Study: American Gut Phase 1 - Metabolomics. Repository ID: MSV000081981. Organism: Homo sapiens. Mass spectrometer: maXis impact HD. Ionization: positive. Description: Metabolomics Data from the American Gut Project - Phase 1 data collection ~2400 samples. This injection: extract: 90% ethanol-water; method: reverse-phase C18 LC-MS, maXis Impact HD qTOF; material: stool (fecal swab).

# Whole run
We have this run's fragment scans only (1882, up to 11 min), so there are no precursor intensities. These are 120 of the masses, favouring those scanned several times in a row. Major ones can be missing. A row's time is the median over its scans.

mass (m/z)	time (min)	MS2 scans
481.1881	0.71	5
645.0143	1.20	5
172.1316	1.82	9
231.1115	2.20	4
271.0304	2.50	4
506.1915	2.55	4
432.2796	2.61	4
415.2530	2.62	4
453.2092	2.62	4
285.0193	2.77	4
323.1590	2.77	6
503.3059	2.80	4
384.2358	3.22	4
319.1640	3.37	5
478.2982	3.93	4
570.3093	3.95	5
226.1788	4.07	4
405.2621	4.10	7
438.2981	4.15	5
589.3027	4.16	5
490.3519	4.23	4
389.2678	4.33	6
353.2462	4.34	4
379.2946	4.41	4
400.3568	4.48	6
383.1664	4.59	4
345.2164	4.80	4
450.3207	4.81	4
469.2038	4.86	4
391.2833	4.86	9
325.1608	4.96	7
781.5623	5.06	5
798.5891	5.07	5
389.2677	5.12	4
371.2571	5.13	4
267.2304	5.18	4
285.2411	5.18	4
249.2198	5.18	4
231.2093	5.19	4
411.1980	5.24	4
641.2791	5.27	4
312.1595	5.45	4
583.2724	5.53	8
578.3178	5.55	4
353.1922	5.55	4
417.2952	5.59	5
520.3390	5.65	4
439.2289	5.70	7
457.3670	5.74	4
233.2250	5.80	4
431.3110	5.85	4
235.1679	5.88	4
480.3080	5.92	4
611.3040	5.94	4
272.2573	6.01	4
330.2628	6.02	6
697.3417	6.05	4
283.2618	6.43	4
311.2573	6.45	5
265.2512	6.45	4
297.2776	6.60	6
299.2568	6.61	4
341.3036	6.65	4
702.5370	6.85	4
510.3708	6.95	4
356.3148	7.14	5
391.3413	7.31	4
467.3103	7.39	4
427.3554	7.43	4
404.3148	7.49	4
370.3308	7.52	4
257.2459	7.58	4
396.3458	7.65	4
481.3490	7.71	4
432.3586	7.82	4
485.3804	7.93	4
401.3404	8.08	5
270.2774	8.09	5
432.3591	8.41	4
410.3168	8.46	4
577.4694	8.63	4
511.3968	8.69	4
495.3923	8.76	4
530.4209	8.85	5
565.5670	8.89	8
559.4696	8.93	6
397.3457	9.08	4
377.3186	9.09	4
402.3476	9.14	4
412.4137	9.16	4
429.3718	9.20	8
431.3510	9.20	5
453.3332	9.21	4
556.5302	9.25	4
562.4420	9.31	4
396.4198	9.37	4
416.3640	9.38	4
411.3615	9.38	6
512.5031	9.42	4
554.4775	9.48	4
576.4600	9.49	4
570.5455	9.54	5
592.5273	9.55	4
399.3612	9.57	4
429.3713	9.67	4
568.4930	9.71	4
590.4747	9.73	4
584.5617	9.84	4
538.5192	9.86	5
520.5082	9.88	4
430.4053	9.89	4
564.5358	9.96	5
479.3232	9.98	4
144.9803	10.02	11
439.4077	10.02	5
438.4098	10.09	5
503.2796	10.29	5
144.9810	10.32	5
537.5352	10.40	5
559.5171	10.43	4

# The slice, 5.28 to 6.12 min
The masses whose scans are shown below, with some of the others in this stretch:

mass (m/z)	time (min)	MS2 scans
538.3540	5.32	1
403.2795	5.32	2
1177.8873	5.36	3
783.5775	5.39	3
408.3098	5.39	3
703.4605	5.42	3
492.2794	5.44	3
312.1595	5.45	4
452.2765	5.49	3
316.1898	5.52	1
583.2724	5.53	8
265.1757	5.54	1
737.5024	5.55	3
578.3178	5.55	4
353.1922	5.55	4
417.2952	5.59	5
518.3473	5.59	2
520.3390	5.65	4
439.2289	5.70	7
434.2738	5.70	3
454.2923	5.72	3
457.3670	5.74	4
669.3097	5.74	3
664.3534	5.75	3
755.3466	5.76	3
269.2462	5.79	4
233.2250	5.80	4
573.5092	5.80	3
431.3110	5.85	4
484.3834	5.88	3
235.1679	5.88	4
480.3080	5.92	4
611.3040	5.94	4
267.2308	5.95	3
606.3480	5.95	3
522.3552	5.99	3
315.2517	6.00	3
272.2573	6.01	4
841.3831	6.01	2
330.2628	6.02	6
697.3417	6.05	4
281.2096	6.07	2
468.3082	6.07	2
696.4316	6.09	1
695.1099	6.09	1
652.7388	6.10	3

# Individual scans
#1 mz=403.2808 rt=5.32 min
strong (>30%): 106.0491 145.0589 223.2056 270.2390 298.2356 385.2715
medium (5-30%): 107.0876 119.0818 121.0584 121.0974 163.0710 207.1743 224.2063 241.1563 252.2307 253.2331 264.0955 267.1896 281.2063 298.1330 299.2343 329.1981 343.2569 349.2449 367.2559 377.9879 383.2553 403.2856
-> Ion formula probably C20H39N2O6+. This scan alone may not settle the call.
Assigned peaks:
  367.2559: C20H35N2O4+
  349.2449: C20H33N2O3+
  343.2569: C18H35N2O4+
  298.2356: C17H32NO3+
  281.2063: C12H29N2O5+
  270.2390: C16H32NO2+
  267.1896: C11H27N2O5+
  252.2307: C16H30NO+
  241.1563: C17H21O+
  145.0589: C5H9N2O3+
  106.0491: C3H8NO3+

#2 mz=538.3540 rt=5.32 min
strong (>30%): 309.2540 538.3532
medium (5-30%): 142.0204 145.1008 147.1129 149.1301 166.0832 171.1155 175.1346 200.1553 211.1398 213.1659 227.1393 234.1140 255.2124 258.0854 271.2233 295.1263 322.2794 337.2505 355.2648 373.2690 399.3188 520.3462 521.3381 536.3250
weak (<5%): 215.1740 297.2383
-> Low-mass fragments fit 171.1155 C13H15+, 145.1008 C11H13+.

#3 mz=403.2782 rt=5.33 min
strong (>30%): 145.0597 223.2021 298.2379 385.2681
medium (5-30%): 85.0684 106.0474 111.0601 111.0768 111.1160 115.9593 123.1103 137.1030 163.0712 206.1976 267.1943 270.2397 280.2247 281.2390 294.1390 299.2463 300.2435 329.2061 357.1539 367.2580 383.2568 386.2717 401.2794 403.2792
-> Ion formula probably C20H39N2O6+.

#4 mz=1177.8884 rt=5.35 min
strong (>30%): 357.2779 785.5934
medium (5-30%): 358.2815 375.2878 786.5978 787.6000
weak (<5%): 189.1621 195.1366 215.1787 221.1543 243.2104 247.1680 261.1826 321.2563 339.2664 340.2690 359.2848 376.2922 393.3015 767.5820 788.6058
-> Ion formula probably C71H122N2O9P+. This scan alone may not settle the call.
Assigned peaks:
  357.2779: C24H37O2+
  339.2664: C24H35O+

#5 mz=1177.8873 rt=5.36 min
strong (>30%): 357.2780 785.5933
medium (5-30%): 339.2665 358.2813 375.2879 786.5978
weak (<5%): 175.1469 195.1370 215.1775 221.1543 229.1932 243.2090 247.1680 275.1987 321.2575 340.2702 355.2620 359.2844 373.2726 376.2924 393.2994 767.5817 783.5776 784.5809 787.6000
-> Ion formula probably C71H122N2O9P+. This scan alone may not settle the call.
Assigned peaks:
  339.2665: C24H35O+

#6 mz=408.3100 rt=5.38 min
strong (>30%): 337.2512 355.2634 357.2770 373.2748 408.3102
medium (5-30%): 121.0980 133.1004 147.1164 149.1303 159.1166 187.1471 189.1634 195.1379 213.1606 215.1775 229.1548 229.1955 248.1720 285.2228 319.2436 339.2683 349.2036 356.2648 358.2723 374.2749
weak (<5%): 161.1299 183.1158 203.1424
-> The ion is C24H42NO4+. This scan alone may not settle the call.

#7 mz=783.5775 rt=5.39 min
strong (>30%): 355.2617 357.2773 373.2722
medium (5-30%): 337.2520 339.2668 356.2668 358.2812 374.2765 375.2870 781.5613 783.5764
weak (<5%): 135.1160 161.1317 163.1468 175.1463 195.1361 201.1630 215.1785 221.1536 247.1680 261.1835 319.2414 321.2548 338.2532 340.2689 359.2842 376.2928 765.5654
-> Tentatively CC(CCC(=O)O)C1CCC2C3C(O)CC4CC(OC(=O)CCC(C)C5CCC6C7C(O)CC8CC(O)CCC8(C)C7CC(O)C56C)CCC4(C)C3CCC12C or a related isomer (C48H78O8, [M+H]+).
Possible structures for C48H78O8 [M+H]+ (probability):
  CC(CCC(=O)O)C1CCC2C3C(O)CC4CC(OC(=O)CCC(C)C5CCC6C7C(O)CC8CC(O)CCC8(C)C7CC(O)C56C)CCC4(C)C3CCC12C 0.38
  CC(CCC(=O)OC1CCC2(C)C(C1)CC(O)C1C2CC(O)C2(C)C(C(C)CCC(=O)O)CCC12)C1CCC2C3CCC4CC(O)CCC4(C)C3CC(O)C12C 0.10
  CC(CCC(=O)OC1CCC2(C)C(C1)CC(O)C1C2CC(O)C2(C)C(C(C)CCC(=O)O)CCC12)C1CCC2C3C(O)CC4CC(O)CCC4(C)C3CCC12C 0.07
  other 0.45
Assigned peaks:
  783.5764: C48H79O8+ (precursor)
  375.2870: C24H39O3+
  373.2722: C24H37O3+
  357.2773: C24H37O2+
  355.2617: C24H35O2+
  339.2668: C24H35O+

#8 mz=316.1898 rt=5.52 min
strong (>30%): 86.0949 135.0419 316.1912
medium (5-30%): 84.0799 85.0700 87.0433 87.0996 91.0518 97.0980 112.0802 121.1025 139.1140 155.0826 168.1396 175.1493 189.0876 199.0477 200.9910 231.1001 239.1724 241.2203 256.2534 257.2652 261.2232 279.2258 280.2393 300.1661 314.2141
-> Low-mass fragments fit 87.0433 C4H7O2+, 86.0949 C5H12N+, 84.0799 C5H10N+. Often a marker: 86.0949 (leucine or isoleucine immonium); isomers are possible.

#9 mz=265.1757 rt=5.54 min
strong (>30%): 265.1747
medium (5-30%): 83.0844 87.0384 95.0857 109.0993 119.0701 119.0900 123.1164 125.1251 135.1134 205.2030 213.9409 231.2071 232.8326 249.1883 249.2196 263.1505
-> Ion formula probably C14H26NaO3+. This ion alone may not settle the call.

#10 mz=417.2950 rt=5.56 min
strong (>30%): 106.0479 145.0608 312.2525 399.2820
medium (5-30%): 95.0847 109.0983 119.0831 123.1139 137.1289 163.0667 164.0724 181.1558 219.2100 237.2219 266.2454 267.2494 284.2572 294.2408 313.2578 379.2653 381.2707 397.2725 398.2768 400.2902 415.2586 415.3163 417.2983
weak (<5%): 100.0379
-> C21H41N2O6+; most likely C21H40N2O6 as [M+H]+. No structure assigned. Likely class: Carboxylic acids and derivatives.
Possible structures for C21H40N2O6 [M+H]+ (probability):
  CCCCCCCCCCCCCC(O)CC(=O)NCC(=O)NC(CO)C(=O)O (in silico) 0.20
  CC(C)CCCCCCCCCCC(O)CC(=O)NCC(=O)NC(CO)C(=O)O (in silico) 0.04
  other 0.76
Assigned peaks:
  399.2820: C21H39N2O5+
  381.2707: C21H37N2O4+
  312.2525: C18H34NO3+
  294.2408: C18H32NO2+
  284.2572: C17H34NO2+
  266.2454: C17H32NO+
  219.2100: C16H27+
  181.1558: C12H21O+
  106.0479: C3H8NO3+
  100.0379: C4H6NO2+
  95.0847: C7H11+

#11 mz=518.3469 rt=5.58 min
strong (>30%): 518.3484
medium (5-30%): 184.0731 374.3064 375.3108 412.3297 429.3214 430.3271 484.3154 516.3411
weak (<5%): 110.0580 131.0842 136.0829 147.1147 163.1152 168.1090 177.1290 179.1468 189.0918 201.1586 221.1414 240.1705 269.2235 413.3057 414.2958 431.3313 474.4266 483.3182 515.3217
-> Low-mass fragments fit 131.0842 C10H11+.

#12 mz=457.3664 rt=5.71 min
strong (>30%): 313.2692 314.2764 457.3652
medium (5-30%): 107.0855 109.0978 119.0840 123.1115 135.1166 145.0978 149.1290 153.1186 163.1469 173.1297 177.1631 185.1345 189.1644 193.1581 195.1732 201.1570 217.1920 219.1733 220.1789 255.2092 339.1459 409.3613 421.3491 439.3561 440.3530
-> The ion is C30H49O3+.
Assigned peaks:
  457.3652: C30H49O3+ (precursor)
  313.2692: C19H37O3+
  255.2092: C19H27+
  219.1733: C15H23O+
  217.1920: C16H25+
  195.1732: C13H23O+
  193.1581: C13H21O+
  177.1631: C13H21+
  173.1297: C13H17+
  163.1469: C12H19+
  135.1166: C10H15+
  119.0840: C9H11+
  107.0855: C8H11+

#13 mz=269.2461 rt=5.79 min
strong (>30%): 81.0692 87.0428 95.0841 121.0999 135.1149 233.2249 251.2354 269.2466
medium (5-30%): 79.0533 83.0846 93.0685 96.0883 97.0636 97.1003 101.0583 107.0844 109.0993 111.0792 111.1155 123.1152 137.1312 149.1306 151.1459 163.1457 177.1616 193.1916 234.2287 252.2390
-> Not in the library, but it fragments like Lactobacillic acid (CCCCCCC1CC1CCCCCCCCCC(=O)O) offset by -28.0313 = -C2H4. Ion C17H33O2+, neutral C17H32O2. The formula is firmer than the structure.
Assigned peaks:
  269.2466: C17H33O2+ (precursor)
  251.2354: C17H31O+
  233.2249: C17H29+
  151.1459: C11H19+
  137.1312: C10H17+
  135.1149: C10H15+
  123.1152: C9H15+
  121.0999: C9H13+
  111.1155: C8H15+
  111.0792: C7H11O+
  109.0993: C8H13+
  107.0844: C8H11+
  101.0583: C5H9O2+
  97.1003: C7H13+
  97.0636: C6H9O+
  95.0841: C7H11+
  93.0685: C7H9+
  87.0428: C4H7O2+
  83.0846: C6H11+
  81.0692: C6H9+
  79.0533: C6H7+

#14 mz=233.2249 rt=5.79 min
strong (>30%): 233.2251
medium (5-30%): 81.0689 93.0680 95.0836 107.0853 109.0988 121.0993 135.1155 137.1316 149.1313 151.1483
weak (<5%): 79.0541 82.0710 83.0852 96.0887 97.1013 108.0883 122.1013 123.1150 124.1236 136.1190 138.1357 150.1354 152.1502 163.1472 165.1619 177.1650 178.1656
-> The ion is C17H29+.
Possible structures for C17H30O [M+H-H2O]+ (probability):
  heptadeca-7,9,12-trien-6-ol, CCCCC=CCC=CC=CC(O)CCCCC 0.08
  C=CCCCCCC(O)C=CC=CCCCCC (in silico) 0.04
  other 0.88
Assigned peaks:
  233.2251: C17H29+ (precursor)
  165.1619: C12H21+
  163.1472: C12H19+
  149.1313: C11H17+
  137.1316: C10H17+
  135.1155: C10H15+
  123.1150: C9H15+
  121.0993: C9H13+
  107.0853: C8H11+
  97.1013: C7H13+
  95.0836: C7H11+
  93.0680: C7H9+
  83.0852: C6H11+
  81.0689: C6H9+
  79.0541: C6H7+

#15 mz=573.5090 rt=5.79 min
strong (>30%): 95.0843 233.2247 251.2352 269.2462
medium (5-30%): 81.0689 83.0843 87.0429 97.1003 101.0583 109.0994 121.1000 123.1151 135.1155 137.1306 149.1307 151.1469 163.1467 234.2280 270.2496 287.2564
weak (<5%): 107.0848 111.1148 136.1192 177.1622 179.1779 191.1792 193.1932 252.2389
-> Candidate ion formulas, none certain: C34H69O6+ 0.56. The first would be C34H68O6 as [M+H]+. Assuming C34H69O6+: fragment formulas: 287.2564 C17H35O3+, 269.2462 C17H33O2+, 251.2352 C17H31O+, 233.2247 C17H29+, 163.1467 C12H19+, 151.1469 C11H19+, 149.1307 C11H17+, 137.1306 C10H17+, 135.1155 C10H15+, 123.1151 C9H15+, 121.1000 C9H13+, 109.0994 C8H13+, 107.0848 C8H11+, 101.0583 C5H9O2+, 97.1003 C7H13+, 95.0843 C7H11+, 87.0429 C4H7O2+, 83.0843 C6H11+, 81.0689 C6H9+.

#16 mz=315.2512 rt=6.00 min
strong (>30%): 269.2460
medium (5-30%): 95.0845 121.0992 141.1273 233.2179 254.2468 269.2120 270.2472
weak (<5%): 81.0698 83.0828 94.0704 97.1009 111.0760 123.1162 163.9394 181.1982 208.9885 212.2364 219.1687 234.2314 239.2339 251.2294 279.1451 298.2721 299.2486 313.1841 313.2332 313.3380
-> The ion is C18H35O4+. This scan alone may not settle the call.
Assigned peaks:
  269.2460: C17H33O2+
  121.0992: C9H13+
  95.0845: C7H11+

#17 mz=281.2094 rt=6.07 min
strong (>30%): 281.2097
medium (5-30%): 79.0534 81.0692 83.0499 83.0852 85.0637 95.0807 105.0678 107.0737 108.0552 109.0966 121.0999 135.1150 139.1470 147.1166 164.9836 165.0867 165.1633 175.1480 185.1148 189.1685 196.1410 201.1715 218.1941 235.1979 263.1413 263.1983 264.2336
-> Ion formula probably C17H29O3+.

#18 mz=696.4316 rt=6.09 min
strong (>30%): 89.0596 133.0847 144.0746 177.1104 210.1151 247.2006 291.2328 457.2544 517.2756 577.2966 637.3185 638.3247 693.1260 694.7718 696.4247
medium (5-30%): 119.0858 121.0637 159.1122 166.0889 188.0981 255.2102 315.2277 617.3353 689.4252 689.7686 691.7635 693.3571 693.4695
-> Low-mass fragments fit 144.0746 C5H10N3O2+, 89.0596 C4H9O2+. Often a marker: 89.0596 (polyethylene glycol unit); isomers are possible.

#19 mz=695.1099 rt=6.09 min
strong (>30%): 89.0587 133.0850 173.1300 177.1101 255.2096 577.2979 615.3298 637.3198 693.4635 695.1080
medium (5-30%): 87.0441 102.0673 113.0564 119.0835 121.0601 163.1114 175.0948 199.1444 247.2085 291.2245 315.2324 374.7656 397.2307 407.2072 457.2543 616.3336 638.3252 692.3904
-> Low-mass fragments fit 89.0587 C4H9O2+, 87.0441 C4H7O2+. Often a marker: 89.0587 (polyethylene glycol unit); isomers are possible.

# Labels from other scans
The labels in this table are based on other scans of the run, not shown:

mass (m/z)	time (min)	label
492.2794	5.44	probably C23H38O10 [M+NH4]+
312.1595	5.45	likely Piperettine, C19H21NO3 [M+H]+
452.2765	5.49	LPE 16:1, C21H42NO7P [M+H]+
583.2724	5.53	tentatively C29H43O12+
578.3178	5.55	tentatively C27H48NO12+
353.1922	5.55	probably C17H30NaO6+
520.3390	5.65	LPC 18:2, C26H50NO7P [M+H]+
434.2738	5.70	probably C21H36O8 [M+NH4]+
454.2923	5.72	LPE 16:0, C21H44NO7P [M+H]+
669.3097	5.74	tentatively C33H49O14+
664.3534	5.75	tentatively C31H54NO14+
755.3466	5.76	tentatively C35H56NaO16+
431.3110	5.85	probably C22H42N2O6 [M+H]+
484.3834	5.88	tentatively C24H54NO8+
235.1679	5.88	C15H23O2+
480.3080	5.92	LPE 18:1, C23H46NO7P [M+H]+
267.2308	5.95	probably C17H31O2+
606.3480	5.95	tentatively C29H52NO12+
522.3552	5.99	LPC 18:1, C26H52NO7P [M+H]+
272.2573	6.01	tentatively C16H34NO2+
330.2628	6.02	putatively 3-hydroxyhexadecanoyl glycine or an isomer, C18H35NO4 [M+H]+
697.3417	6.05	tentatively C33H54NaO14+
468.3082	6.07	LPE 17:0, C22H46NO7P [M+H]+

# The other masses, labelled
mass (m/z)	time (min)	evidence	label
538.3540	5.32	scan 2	unlabelled
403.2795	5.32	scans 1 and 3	tentatively C20H39N2O6+
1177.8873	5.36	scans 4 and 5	tentatively C71H122N2O9P+
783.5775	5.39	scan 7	tentatively CC(CCC(=O)O)C1CCC2C3C(O)CC4CC(OC(=O)CCC(C)C5CCC6C7C(O)CC8CC(O)CCC8(C)C7CC(O)C56C)CCC4(C)C3CCC12C or an isomer, C48H78O8 [M+H]+
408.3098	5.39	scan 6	probably C24H42NO4+
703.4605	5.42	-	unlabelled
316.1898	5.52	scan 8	unlabelled
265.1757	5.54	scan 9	tentatively C14H26NaO3+
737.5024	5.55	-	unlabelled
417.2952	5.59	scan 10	probably C21H40N2O6 [M+H]+
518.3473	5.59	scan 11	unlabelled
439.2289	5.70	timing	probably [M+Na]+ of the molecule that gives 434.2738 (C21H36O8)
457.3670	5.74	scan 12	C30H49O3+
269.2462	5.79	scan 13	C17H33O2+
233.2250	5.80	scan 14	C17H29+
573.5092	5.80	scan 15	unlabelled
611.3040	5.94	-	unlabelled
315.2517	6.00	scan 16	probably C18H35O4+
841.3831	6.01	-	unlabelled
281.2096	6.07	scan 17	tentatively C17H29O3+
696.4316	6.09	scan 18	unlabelled
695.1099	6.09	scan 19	unlabelled
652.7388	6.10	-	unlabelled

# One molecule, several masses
- At 5.70 min, 2 masses probably come from one molecule, C21H36O8: 434.2738 [M+NH4]+ and 439.2289 [M+Na]+.